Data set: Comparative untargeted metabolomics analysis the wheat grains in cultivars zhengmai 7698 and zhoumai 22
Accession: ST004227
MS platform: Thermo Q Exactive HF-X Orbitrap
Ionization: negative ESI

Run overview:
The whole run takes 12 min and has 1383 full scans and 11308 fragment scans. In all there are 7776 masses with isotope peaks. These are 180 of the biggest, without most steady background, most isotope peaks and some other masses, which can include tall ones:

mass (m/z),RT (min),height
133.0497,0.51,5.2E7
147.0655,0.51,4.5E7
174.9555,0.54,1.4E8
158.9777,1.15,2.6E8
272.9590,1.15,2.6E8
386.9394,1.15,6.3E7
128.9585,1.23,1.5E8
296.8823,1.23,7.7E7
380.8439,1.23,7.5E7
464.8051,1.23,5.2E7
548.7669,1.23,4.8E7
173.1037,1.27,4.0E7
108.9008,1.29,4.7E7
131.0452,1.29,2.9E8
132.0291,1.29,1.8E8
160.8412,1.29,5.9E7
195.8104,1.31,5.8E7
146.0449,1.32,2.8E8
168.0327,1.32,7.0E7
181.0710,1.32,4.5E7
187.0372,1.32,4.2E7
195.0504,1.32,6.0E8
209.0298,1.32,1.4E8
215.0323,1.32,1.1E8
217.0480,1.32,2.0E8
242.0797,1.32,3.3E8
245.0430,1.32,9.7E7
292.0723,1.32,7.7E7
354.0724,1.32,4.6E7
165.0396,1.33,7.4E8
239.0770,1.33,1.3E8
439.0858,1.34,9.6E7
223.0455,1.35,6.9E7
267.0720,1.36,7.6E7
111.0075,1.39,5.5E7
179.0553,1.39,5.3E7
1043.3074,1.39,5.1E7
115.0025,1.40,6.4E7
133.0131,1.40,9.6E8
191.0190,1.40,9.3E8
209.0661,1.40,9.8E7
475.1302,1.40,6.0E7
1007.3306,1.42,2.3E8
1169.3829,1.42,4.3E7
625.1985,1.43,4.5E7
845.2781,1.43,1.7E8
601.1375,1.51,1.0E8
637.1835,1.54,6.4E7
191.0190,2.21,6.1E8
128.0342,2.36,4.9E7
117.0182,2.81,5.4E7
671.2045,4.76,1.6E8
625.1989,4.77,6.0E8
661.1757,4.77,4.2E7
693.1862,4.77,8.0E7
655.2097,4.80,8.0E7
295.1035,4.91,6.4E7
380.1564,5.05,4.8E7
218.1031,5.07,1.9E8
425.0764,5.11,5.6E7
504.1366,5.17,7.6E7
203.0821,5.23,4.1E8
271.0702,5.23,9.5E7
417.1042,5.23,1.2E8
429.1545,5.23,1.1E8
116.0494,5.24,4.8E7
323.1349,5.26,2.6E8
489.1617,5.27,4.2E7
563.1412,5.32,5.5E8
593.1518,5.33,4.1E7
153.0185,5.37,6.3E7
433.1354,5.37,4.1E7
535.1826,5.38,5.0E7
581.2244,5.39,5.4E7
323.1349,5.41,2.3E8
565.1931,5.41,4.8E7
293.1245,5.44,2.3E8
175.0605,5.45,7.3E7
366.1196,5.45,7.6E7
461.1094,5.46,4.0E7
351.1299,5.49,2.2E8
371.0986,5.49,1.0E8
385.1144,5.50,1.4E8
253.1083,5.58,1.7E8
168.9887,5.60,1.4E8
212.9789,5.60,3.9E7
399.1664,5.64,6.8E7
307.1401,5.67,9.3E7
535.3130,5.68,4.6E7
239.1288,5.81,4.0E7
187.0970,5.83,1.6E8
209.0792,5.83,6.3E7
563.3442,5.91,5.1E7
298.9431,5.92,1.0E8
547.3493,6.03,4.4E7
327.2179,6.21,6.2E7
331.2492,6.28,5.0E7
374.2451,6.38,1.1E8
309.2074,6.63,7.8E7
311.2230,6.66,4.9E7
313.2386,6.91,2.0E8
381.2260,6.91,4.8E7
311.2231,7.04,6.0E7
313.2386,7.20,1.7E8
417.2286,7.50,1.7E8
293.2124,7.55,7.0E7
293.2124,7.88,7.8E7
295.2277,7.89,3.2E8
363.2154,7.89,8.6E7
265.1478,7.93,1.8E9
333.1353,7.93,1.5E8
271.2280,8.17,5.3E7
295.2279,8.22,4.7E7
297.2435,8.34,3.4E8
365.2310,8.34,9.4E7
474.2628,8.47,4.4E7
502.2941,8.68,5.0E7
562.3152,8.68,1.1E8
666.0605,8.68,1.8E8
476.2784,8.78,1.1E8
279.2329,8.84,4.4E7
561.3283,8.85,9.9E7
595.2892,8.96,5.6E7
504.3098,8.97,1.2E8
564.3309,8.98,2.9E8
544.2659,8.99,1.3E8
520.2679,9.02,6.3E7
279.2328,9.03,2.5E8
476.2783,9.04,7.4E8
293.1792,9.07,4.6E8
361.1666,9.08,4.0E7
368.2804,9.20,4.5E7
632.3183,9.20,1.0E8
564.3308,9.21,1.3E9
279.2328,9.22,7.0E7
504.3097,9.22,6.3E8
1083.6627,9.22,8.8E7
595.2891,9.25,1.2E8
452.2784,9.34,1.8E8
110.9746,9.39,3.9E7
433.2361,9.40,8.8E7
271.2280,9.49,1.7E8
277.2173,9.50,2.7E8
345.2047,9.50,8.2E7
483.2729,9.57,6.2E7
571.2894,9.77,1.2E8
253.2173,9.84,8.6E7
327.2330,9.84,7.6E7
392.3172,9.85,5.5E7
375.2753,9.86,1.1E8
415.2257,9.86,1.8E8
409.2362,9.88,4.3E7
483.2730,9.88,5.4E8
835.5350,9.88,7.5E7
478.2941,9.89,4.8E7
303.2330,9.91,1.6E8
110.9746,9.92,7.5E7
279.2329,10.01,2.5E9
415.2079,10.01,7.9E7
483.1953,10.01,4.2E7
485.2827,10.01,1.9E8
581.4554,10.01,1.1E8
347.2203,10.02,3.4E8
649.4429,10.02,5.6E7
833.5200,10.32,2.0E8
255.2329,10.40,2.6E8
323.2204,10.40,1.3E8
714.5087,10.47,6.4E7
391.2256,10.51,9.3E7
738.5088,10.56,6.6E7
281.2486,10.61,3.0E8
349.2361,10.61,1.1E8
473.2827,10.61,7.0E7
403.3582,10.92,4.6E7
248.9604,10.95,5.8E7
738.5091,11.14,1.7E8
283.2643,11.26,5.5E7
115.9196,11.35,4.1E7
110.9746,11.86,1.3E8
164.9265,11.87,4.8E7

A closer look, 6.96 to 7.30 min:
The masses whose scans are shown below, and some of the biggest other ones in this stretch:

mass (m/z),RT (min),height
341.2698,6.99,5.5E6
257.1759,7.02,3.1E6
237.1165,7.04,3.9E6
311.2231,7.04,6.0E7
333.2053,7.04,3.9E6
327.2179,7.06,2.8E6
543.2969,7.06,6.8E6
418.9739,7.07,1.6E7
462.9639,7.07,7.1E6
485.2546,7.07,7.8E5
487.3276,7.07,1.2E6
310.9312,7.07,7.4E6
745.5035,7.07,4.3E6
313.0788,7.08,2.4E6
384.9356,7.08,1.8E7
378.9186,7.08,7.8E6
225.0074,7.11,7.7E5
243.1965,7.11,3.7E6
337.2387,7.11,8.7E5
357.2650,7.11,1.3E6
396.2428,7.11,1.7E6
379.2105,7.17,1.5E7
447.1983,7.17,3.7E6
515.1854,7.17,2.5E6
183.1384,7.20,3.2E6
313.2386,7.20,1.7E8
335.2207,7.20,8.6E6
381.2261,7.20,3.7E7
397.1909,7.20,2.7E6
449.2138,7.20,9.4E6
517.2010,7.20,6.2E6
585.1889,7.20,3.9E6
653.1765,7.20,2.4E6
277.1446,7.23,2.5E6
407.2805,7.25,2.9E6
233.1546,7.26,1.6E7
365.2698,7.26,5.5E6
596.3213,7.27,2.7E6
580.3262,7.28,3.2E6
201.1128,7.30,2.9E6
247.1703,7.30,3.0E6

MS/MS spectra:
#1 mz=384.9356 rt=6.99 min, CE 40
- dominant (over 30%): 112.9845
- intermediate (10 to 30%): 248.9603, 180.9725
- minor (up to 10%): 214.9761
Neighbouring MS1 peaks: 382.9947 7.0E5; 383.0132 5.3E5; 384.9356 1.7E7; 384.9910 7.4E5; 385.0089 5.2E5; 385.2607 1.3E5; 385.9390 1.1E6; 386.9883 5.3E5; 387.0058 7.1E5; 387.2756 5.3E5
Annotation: Probably not a sample metabolite as such: salt cluster ion, C6O6F9Na2-.

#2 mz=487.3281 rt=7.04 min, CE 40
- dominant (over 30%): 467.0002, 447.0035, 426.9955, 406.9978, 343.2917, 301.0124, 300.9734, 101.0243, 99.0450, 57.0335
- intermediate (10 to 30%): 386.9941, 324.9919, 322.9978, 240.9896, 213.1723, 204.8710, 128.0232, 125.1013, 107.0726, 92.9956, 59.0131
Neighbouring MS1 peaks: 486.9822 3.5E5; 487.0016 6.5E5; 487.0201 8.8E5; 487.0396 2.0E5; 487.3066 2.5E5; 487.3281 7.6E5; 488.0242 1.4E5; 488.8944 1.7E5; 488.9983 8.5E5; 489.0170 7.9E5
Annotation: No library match. No confident formula. The spectrum may be mixed.

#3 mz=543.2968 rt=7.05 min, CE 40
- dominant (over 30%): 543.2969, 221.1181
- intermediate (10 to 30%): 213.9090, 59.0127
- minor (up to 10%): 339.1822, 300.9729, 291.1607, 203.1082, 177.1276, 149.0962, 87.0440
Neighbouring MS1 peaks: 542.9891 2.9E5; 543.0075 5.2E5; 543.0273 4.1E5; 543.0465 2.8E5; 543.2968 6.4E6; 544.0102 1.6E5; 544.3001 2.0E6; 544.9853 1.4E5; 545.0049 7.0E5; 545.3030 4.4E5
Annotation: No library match. No confident formula.

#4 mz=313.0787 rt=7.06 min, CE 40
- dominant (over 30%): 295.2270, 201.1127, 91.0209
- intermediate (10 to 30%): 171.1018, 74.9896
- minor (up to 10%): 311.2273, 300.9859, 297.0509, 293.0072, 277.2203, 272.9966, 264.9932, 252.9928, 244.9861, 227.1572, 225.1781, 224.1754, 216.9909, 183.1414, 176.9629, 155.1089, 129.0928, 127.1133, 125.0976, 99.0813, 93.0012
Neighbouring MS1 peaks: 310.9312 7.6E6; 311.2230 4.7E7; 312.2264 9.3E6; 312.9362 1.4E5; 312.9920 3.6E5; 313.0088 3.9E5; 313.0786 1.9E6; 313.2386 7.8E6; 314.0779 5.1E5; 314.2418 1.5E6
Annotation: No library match. No confident formula. The spectrum may be mixed.

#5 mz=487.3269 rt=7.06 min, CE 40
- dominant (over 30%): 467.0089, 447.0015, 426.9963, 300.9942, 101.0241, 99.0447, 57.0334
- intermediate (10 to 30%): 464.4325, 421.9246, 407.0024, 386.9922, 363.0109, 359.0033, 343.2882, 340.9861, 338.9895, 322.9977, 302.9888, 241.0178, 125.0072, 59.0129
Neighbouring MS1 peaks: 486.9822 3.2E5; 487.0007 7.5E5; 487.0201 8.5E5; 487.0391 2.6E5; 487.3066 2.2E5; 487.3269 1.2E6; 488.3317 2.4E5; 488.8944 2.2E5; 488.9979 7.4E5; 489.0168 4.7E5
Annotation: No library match. No confident formula. The spectrum may be mixed.

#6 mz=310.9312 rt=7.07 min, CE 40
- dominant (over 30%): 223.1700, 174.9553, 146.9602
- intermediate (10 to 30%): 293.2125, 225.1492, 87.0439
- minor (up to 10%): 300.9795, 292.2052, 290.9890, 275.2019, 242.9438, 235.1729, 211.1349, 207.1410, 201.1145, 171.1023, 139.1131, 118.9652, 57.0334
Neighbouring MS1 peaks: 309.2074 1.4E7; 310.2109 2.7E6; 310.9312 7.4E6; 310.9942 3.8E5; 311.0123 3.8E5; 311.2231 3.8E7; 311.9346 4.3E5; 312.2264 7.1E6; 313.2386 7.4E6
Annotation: Likely inorganic or metal-containing ion. A better scan would help confirm this. The spectrum may be mixed.

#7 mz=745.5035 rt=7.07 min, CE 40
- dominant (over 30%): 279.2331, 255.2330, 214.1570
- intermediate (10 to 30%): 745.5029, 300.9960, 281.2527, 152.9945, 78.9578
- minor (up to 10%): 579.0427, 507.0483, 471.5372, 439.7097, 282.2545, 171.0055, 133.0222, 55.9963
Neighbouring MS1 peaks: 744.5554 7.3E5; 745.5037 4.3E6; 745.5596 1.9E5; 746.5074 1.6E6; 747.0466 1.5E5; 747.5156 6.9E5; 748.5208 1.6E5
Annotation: Fragments are those of a phosphatidylglycerol (or its isomer BMP). Mass fits PG 16:0_18:2, C40H75O10P, as [M-H]-.
Peak formulas, by exact mass:
  78.9578 = O3P-
  152.9945 = C3H6O5P-
  171.0055 = C3H8O6P-
  745.5029 = C40H74O10P- precursor

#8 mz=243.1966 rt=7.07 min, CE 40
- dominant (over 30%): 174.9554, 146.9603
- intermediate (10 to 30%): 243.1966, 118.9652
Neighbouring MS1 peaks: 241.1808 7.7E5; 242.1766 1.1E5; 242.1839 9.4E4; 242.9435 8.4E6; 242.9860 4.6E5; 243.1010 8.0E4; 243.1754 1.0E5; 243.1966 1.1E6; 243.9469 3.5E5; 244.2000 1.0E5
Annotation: Likely inorganic or metal-containing ion. The spectrum may be mixed.

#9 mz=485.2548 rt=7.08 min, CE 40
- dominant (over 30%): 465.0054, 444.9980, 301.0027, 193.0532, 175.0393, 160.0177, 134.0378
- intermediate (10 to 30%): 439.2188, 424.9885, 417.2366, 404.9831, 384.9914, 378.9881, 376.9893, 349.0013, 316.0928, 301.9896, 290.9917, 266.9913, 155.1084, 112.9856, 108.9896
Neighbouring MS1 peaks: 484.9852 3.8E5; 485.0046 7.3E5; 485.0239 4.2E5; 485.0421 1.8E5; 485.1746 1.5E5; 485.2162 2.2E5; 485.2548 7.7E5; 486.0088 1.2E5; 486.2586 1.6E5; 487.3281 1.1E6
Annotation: Best ion formula, uncertain: C28H37O7-. A better scan would help confirm this. Some main peaks are unassigned, so the spectrum may be mixed. The spectrum may be mixed.

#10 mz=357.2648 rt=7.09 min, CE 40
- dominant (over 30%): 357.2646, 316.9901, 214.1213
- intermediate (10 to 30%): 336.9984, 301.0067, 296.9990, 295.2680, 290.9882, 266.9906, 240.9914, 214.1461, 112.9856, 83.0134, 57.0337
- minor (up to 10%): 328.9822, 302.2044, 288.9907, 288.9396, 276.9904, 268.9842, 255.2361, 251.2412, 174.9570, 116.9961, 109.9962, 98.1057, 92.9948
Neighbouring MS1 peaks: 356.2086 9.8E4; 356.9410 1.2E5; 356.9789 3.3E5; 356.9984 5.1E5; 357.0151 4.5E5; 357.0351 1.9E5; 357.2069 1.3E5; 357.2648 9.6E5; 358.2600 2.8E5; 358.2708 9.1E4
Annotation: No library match. No confident formula. The spectrum may be mixed.

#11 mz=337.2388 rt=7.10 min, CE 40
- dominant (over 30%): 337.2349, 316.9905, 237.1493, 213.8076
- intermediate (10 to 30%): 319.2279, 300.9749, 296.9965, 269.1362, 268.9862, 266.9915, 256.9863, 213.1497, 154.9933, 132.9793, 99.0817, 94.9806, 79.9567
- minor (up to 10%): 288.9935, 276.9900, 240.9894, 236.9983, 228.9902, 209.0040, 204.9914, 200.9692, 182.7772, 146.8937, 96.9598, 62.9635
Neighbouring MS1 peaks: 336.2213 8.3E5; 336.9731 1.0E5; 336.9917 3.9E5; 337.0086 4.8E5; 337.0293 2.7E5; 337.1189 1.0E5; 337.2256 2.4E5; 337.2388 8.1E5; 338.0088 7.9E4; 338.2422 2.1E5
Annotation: Likely formula C20H34O4 ([M-H]-, ion C20H33O4-). Some main peaks are unassigned, so the spectrum may be mixed. The spectrum may be mixed.

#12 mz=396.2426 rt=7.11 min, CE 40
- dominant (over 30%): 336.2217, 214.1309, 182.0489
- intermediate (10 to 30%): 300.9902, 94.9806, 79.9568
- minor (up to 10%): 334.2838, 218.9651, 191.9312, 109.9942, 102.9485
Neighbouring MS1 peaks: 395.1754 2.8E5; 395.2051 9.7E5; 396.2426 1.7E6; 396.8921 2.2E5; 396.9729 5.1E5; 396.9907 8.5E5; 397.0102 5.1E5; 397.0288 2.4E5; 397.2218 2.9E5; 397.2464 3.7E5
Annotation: Best ion formula, uncertain: C18H38NO6S-. This ion alone may not settle the call. The spectrum may be mixed.

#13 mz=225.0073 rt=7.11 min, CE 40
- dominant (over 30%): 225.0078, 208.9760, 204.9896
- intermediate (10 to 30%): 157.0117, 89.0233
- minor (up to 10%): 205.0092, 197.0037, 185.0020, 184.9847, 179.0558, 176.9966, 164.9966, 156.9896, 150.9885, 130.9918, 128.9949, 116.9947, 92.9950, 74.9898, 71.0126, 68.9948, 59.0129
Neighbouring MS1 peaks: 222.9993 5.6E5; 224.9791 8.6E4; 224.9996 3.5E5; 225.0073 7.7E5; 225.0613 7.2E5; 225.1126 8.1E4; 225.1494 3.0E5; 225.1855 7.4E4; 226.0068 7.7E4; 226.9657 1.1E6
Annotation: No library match. No confident formula. The spectrum may be mixed.

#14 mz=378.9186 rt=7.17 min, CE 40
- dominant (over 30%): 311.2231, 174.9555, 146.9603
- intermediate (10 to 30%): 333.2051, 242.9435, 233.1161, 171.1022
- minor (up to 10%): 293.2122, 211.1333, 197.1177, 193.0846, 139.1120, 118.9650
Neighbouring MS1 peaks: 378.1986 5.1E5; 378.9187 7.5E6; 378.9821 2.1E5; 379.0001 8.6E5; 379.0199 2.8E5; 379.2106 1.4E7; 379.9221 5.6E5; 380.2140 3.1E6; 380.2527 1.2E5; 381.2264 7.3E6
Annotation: Likely inorganic or metal-containing ion. A better scan would help confirm this. The spectrum may be mixed.

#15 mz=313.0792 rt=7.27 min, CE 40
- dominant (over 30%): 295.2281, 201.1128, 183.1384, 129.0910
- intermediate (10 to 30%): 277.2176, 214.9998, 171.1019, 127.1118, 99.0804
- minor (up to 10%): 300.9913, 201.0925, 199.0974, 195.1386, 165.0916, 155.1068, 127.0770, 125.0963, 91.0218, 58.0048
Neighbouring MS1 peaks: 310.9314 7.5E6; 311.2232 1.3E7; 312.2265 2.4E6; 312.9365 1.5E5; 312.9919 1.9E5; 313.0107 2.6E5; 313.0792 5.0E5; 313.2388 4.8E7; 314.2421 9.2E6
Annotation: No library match. No confident formula. The spectrum may be mixed.

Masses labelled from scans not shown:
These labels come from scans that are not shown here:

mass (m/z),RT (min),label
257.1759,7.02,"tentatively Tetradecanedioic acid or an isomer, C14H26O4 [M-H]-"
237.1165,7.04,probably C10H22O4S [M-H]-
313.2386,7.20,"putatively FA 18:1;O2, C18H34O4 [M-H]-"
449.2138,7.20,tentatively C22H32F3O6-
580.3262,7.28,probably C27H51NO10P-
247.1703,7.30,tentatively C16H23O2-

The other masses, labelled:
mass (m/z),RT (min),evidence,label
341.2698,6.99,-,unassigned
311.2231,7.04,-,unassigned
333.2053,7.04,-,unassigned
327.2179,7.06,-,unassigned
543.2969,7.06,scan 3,unassigned
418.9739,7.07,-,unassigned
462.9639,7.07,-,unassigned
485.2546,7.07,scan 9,tentatively C28H37O7- (the spectrum may be mixed)
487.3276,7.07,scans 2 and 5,unassigned
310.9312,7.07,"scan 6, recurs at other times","probably an inorganic or metal-containing ion (perhaps background, or a peak's tail)"
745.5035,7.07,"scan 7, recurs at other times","PG 16:0_18:2 or its isomer BMP, C40H75O10P [M-H]- (perhaps background, or a peak's tail)"
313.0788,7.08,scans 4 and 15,unassigned
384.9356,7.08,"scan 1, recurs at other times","probably a salt cluster ion (perhaps background, or a peak's tail)"
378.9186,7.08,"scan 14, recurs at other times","probably an inorganic or metal-containing ion (perhaps background, or a peak's tail)"
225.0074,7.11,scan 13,unassigned
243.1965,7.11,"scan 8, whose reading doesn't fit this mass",unassigned
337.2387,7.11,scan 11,probably C20H34O4 [M-H]- (the spectrum may be mixed)
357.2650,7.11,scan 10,unassigned
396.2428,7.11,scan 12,tentatively C18H38NO6S- (the spectrum may be mixed)
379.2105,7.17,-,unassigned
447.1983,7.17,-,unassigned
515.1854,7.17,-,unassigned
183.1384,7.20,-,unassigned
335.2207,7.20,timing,probably [M+Na-2H]- of the molecule that gives 313.2386 (putatively FA 18:1;O2)
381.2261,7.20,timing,probably [M-H+HCOONa]- of the molecule that gives 313.2386 (putatively FA 18:1;O2)
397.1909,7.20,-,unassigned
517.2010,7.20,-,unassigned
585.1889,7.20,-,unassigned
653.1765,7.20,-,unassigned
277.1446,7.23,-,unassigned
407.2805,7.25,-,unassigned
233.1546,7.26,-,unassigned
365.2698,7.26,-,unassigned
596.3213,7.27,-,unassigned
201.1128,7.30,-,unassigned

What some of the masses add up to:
- At 7.20 min, 3 masses probably come from one molecule, putatively FA 18:1;O2 (C18H34O4): 313.2386 [M-H]-, 335.2207 [M+Na-2H]- and 381.2261 [M-H+HCOONa]-.